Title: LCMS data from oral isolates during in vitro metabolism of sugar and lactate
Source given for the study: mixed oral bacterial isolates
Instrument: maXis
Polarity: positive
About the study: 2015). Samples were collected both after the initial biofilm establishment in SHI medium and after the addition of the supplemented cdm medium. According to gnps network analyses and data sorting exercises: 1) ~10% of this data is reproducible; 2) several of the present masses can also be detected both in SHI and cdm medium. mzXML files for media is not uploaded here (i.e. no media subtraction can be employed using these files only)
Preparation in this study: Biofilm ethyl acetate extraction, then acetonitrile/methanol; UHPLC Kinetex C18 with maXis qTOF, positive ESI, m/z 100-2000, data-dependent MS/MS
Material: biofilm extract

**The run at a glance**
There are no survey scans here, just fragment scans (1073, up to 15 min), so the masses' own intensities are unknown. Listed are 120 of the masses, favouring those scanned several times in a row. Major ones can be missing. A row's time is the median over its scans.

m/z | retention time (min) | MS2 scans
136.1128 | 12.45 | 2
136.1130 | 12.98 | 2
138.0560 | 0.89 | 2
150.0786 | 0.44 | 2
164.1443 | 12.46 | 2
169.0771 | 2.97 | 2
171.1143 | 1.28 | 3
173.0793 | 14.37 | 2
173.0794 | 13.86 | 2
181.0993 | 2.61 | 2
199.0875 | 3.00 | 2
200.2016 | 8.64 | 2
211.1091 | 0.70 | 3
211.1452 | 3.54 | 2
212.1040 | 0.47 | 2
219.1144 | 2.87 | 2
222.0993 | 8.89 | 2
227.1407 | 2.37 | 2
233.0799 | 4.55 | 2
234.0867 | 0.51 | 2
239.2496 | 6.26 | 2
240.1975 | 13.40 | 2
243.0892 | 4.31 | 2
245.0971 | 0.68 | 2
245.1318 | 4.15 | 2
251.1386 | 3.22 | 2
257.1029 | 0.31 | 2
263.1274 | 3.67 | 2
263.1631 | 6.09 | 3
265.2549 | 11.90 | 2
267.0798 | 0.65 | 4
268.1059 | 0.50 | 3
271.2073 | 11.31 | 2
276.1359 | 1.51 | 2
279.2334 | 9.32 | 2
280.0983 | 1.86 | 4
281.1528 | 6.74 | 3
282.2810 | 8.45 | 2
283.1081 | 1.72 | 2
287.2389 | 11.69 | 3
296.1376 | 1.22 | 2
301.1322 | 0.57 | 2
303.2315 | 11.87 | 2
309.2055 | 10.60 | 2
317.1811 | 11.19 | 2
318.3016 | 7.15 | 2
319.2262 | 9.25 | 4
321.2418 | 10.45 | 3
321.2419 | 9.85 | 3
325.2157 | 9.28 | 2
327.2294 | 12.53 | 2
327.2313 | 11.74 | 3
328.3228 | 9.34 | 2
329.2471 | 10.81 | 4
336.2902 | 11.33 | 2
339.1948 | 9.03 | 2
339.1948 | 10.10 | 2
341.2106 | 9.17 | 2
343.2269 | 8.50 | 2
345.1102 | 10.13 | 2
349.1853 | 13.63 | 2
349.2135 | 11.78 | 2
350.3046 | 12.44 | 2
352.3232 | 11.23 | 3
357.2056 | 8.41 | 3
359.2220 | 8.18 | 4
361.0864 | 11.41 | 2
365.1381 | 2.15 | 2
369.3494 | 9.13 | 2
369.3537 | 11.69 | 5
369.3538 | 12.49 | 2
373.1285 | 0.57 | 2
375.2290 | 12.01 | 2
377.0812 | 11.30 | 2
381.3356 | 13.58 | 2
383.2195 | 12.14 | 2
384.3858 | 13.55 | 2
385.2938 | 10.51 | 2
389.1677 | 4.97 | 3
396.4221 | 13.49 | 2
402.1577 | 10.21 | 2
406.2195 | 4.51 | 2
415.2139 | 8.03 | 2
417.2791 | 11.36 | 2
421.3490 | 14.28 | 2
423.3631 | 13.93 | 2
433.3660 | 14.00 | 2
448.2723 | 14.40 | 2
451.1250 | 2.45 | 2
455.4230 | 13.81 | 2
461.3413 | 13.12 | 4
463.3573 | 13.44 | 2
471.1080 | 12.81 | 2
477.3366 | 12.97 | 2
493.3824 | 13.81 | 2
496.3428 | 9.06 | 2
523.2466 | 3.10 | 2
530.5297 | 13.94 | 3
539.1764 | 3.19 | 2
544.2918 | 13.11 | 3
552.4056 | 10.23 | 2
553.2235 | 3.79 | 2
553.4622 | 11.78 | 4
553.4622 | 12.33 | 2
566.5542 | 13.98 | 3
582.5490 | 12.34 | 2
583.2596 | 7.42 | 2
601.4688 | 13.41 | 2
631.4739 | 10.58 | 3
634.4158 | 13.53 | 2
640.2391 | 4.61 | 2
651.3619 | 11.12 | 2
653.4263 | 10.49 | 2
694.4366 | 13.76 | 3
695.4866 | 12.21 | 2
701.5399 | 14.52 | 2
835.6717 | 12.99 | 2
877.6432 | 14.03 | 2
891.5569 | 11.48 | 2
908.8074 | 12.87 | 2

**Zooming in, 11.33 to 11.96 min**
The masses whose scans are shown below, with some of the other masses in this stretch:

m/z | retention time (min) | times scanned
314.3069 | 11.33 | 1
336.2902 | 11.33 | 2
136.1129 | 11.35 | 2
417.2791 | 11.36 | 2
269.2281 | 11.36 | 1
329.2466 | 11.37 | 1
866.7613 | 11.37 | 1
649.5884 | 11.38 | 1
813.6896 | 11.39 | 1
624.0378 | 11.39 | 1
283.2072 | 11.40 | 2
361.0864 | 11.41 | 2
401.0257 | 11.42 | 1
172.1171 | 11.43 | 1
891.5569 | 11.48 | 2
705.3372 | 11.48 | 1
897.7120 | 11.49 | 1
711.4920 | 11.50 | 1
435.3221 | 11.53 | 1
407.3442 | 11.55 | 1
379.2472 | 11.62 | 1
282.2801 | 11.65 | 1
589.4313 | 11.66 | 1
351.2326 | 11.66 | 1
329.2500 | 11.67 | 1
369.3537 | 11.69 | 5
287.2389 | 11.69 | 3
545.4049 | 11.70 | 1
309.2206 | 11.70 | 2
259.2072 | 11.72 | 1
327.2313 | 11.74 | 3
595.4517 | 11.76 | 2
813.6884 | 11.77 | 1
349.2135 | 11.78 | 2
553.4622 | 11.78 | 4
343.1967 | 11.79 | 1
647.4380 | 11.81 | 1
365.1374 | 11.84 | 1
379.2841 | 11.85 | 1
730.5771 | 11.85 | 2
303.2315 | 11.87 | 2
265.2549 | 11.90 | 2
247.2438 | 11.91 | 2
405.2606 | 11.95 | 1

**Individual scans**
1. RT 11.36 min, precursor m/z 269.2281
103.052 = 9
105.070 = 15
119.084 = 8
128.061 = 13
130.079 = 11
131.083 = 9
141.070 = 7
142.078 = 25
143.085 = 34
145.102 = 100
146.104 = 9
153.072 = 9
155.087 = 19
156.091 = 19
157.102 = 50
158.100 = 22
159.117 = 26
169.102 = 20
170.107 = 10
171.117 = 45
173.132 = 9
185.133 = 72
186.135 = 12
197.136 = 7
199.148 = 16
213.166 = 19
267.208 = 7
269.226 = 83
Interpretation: Ion formula C20H29+; adduct and structure open. (p = 1.00).
Peak assignments:
  103.052 = C8H7+
  105.070 = C8H9+
  119.084 = C9H11+
  141.070 = C11H9+
  143.085 = C11H11+
  145.102 = C11H13+
  155.087 = C12H11+
  157.102 = C12H13+
  159.117 = C12H15+
  169.102 = C13H13+
  171.117 = C13H15+
  173.132 = C13H17+
  185.133 = C14H17+
  199.148 = C15H19+
  213.166 = C16H21+
  269.226 = C20H29+ precursor

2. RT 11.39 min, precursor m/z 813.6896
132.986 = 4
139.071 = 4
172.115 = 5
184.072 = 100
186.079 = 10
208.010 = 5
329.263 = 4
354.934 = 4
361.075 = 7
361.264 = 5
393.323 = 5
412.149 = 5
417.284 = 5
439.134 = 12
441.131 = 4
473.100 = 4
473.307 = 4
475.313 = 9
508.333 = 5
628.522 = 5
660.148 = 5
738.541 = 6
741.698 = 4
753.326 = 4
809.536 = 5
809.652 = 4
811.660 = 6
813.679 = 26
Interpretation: Level 3: SM 42:2;O2 | C47H93N2O6P | [M+H]+. Only the total of carbons and double bonds is known.
Peak assignments:
  184.072 = C5H15NO4P+
  473.307 = C25H46O6P+
  475.313 = C25H48O6P+
  813.679 = C47H94N2O6P+ precursor

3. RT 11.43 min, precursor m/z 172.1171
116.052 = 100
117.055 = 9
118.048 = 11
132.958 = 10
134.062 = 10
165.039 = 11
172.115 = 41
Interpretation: Likely formula C9H17NS ([M+H]+, ion C9H18NS+). (p = 0.84).
Peak assignments:
  116.052 = C5H10NS+
  172.115 = C9H18NS+ precursor

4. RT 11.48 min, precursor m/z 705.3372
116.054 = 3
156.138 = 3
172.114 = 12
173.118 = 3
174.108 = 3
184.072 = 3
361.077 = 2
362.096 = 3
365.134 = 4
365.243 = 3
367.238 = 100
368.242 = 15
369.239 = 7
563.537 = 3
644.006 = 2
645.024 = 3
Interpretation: No formula scored well. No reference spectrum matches.

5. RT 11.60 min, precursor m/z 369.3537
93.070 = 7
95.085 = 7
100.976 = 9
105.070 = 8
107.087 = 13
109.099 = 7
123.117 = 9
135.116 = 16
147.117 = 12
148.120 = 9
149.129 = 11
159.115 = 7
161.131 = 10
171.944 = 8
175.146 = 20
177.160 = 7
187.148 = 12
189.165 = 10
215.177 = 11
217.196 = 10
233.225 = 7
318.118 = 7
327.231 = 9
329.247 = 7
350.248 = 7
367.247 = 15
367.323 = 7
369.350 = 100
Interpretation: Best ion formula, uncertain: C27H45+.

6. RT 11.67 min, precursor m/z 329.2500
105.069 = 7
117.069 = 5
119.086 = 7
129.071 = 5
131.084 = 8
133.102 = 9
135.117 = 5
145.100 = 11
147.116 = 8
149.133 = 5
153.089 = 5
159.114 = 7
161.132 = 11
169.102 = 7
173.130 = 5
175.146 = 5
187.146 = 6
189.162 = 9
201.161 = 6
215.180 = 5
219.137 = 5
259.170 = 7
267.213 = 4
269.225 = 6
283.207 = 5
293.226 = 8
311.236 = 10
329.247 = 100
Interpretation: Ion formula C22H33O2+; adduct and structure open. (p = 1.00).
Peak assignments:
  105.069 = C8H9+
  117.069 = C9H9+
  119.086 = C9H11+
  129.071 = C10H9+
  131.084 = C10H11+
  133.102 = C10H13+
  135.117 = C10H15+
  145.100 = C11H13+
  147.116 = C11H15+
  149.133 = C11H17+
  153.089 = C9H13O2+
  161.132 = C12H17+
  169.102 = C13H13+
  173.130 = C13H17+
  175.146 = C13H19+
  187.146 = C14H19+
  189.162 = C14H21+
  201.161 = C15H21+
  215.180 = C16H23+
  219.137 = C14H19O2+
  259.170 = C17H23O2+
  267.213 = C20H27+
  269.225 = C20H29+
  283.207 = C20H27O+
  293.226 = C22H29+
  311.236 = C22H31O+
  329.247 = C22H33O2+ precursor

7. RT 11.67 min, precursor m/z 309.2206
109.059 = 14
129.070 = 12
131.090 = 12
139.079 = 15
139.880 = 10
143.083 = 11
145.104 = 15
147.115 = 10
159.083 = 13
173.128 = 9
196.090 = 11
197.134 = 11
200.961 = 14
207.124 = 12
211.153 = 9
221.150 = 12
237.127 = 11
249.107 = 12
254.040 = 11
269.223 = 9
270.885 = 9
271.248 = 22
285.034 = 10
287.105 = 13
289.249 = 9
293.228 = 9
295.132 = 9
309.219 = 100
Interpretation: Ion formula C20H30NaO+; adduct and structure open. This ion alone may not settle the call.

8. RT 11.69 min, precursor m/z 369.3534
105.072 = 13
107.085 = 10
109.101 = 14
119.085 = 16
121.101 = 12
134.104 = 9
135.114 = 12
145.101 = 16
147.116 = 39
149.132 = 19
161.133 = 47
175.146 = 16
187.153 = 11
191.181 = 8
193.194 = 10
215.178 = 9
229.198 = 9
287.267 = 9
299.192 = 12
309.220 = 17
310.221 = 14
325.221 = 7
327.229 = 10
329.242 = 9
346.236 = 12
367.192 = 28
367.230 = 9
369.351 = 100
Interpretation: Best ion formula, uncertain: C27H45+.

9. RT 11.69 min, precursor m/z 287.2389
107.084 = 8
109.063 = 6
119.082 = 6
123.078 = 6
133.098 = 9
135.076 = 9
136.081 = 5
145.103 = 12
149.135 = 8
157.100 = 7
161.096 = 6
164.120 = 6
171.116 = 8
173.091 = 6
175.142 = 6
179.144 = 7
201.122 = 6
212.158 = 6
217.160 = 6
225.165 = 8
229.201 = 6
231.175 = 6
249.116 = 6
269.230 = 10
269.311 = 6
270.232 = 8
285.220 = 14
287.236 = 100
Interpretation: Ion formula C20H31O+; adduct and structure open.

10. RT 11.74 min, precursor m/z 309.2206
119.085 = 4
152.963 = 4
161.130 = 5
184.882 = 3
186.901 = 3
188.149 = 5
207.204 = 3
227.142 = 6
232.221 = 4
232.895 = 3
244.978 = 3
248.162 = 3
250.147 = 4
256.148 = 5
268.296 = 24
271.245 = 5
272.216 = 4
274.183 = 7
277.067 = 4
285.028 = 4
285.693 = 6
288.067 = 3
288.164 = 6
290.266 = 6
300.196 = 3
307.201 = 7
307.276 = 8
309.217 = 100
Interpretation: Best ion formula, uncertain: C20H30NaO+. This ion alone may not settle the call.

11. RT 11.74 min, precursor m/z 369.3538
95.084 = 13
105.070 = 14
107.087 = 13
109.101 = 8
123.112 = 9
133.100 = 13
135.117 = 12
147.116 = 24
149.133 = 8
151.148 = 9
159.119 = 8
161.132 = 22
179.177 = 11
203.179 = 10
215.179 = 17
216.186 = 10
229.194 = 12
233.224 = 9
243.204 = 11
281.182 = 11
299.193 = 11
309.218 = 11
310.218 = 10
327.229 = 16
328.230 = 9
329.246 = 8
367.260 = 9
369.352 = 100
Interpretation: Best ion formula, uncertain: C27H45+. (p = 0.86).
Peak assignments:
  95.084 = C7H11+
  105.070 = C8H9+
  107.087 = C8H11+
  109.101 = C8H13+
  133.100 = C10H13+
  135.117 = C10H15+
  147.116 = C11H15+
  149.133 = C11H17+
  151.148 = C11H19+
  161.132 = C12H17+
  203.179 = C15H23+
  215.179 = C16H23+
  229.194 = C17H25+
  233.224 = C17H29+
  369.352 = C27H45+ precursor

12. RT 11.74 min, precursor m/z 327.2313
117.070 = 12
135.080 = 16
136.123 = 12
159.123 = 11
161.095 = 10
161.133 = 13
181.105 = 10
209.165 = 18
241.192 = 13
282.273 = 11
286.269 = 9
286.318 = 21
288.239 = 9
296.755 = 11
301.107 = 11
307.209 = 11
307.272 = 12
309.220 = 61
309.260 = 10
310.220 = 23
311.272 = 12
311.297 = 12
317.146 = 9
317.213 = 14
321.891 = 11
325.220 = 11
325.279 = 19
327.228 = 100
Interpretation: Ion formula C20H32NaO2+; adduct and structure open. This ion alone may not settle the call.

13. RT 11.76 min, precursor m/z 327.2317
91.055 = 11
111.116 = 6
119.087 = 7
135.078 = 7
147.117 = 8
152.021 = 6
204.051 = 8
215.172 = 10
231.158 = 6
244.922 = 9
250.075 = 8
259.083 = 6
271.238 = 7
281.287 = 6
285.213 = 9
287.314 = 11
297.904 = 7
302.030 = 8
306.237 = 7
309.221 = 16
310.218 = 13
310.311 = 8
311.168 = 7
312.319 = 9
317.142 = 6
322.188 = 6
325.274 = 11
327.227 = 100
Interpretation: Ion formula C20H32NaO2+; adduct and structure open. This ion alone may not settle the call.

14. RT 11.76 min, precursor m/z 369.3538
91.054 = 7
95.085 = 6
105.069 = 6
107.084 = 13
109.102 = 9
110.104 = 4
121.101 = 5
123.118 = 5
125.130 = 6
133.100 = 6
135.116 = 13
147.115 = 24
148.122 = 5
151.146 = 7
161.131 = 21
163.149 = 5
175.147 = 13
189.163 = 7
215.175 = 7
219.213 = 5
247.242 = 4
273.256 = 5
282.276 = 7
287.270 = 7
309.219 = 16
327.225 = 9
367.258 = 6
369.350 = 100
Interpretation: Best ion formula, uncertain: C27H45+. (p = 0.87). Likely class: Steroids and steroid derivatives.
Peak assignments:
  91.054 = C7H7+
  95.085 = C7H11+
  105.069 = C8H9+
  107.084 = C8H11+
  109.102 = C8H13+
  121.101 = C9H13+
  123.118 = C9H15+
  133.100 = C10H13+
  135.116 = C10H15+
  147.115 = C11H15+
  151.146 = C11H19+
  161.131 = C12H17+
  163.149 = C12H19+
  175.147 = C13H19+
  189.163 = C14H21+
  247.242 = C18H31+
  273.256 = C20H33+
  287.270 = C21H35+
  369.350 = C27H45+ precursor
Possible structures (probability):
  Cholesterol, CC(C)CCCC(C)C1CCC2C3CC=C4CC(O)CCC4(C)C3CCC12C as [M+H-H2O]+, p=0.10
  CC(C)CCCC(C)C1CCC2C3C=CC4=CCCCC4(C)C3CCC12C as [M+H]+, p=0.06
  9,10-seco-5,7,10(19)-cholestatriene, C=C1CCCCC1=CC=C1CCCC2(C)C1CCC2C(C)CCCC(C)C as [M+H]+, p=0.04
  Cholesta-3,5-diene, CC(C)CCCC(C)C1CCC2C3CC=C4C=CCCC4(C)C3CCC12C as [M+H]+, p=0.03
  other, p=0.77

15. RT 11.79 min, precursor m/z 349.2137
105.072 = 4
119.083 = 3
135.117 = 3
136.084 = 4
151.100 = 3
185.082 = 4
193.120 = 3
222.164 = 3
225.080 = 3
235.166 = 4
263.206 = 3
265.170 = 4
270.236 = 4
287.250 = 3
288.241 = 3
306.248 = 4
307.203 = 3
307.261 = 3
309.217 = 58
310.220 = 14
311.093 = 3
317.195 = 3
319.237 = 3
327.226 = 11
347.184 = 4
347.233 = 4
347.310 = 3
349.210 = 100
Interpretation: By mass alone: 135.117 C10H15+. Tentative formulas, best first: C19H29N2O4+, score 0.09. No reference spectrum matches.

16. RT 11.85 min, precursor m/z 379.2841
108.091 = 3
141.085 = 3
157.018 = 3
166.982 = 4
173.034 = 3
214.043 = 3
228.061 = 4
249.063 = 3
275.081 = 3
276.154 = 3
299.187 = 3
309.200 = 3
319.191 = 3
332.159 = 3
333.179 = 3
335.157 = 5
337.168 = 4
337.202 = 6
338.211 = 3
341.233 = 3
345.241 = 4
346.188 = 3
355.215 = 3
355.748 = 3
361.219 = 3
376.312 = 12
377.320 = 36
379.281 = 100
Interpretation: Ion formula C21H40NaO4+; adduct and structure open. This ion alone may not settle the call.

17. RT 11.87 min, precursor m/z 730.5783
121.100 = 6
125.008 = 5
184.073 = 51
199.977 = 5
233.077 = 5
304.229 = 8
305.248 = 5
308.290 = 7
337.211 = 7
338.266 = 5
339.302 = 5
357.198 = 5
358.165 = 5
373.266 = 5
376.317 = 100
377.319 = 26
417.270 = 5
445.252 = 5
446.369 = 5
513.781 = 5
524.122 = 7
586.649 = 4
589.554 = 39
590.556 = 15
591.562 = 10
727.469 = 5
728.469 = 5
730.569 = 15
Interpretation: Best ion formula, uncertain: C41H81NO7P+.

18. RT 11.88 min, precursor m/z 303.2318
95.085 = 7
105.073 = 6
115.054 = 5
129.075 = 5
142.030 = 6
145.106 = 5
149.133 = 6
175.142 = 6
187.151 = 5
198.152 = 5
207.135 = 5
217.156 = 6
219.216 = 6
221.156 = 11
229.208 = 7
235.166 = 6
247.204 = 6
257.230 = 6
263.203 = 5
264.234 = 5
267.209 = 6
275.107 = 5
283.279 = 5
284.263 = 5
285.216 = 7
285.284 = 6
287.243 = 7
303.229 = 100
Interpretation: Best ion formula, uncertain: C20H31O2+.

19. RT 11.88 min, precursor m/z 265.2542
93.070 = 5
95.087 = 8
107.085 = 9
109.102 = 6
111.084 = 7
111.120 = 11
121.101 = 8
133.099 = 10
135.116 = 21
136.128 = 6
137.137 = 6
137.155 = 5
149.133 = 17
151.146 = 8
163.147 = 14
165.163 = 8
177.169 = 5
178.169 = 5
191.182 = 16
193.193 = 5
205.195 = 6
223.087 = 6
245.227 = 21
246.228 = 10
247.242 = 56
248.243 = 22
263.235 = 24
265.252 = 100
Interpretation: Ion formula C18H33O+; adduct and structure open. (p = 0.97).
Peak assignments:
  93.070 = C7H9+
  107.085 = C8H11+
  109.102 = C8H13+
  121.101 = C9H13+
  133.099 = C10H13+
  135.116 = C10H15+
  149.133 = C11H17+
  151.146 = C11H19+
  163.147 = C12H19+
  165.163 = C12H21+
  193.193 = C14H25+
  205.195 = C15H25+
  247.242 = C18H31+
  265.252 = C18H33O+ precursor

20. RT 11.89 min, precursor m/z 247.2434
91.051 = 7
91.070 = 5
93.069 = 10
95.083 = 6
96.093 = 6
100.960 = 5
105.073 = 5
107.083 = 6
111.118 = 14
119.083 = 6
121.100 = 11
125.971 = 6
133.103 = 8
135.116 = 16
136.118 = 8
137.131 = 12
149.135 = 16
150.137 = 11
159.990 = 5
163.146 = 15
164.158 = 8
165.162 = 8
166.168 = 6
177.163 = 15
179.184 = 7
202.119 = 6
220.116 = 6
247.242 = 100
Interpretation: Best ion formula, uncertain: C18H31+.

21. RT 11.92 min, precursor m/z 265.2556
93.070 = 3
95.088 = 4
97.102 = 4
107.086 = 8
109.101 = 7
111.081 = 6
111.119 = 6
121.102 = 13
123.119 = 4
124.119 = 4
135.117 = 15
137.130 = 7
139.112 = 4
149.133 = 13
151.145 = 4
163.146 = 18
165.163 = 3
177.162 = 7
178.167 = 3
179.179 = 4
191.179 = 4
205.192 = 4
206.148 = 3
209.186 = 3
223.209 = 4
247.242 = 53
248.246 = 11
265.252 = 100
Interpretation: Ion formula C18H33O+; adduct and structure open. (p = 1.00). Likely class: Fatty Acyls.
Peak assignments:
  93.070 = C7H9+
  97.102 = C7H13+
  107.086 = C8H11+
  109.101 = C8H13+
  111.081 = C7H11O+
  121.102 = C9H13+
  135.117 = C10H15+
  139.112 = C9H15O+
  149.133 = C11H17+
  163.146 = C12H19+
  165.163 = C12H21+
  177.162 = C13H21+
  179.179 = C13H23+
  191.179 = C14H23+
  205.192 = C15H25+
  247.242 = C18H31+
  265.252 = C18H33O+ precursor

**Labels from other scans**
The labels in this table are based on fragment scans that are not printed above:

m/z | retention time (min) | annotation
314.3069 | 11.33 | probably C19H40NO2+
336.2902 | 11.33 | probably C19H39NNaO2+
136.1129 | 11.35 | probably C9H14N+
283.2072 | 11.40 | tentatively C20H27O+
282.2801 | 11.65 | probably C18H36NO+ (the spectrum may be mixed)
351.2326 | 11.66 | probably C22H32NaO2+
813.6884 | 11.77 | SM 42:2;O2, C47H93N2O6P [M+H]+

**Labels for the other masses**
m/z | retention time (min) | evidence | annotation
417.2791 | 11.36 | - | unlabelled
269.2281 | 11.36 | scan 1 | C20H29+
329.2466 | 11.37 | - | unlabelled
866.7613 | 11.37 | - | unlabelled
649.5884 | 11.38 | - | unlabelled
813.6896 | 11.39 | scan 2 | SM 42:2;O2, C47H93N2O6P [M+H]+
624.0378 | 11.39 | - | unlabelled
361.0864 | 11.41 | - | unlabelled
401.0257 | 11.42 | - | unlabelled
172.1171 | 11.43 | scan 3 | probably C9H17NS [M+H]+
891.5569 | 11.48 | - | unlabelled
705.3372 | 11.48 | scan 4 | unlabelled
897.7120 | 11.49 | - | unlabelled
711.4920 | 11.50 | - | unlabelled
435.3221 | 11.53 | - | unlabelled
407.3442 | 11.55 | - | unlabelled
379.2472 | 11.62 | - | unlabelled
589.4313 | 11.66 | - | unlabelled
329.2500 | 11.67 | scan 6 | C22H33O2+
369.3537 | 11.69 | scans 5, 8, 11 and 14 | tentatively C27H45+
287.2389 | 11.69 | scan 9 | probably C20H31O+
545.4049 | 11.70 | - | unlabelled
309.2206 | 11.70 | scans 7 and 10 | probably C20H30NaO+
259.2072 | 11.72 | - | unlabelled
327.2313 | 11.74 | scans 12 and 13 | probably C20H32NaO2+
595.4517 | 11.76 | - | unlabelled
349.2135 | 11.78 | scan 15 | unlabelled
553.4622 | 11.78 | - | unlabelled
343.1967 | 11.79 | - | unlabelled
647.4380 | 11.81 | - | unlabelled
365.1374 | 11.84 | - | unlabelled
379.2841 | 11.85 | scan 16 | probably C21H40NaO4+
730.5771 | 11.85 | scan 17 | tentatively C41H81NO7P+
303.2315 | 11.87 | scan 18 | tentatively C20H31O2+
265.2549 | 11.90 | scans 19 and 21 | C18H33O+
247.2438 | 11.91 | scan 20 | tentatively C18H31+
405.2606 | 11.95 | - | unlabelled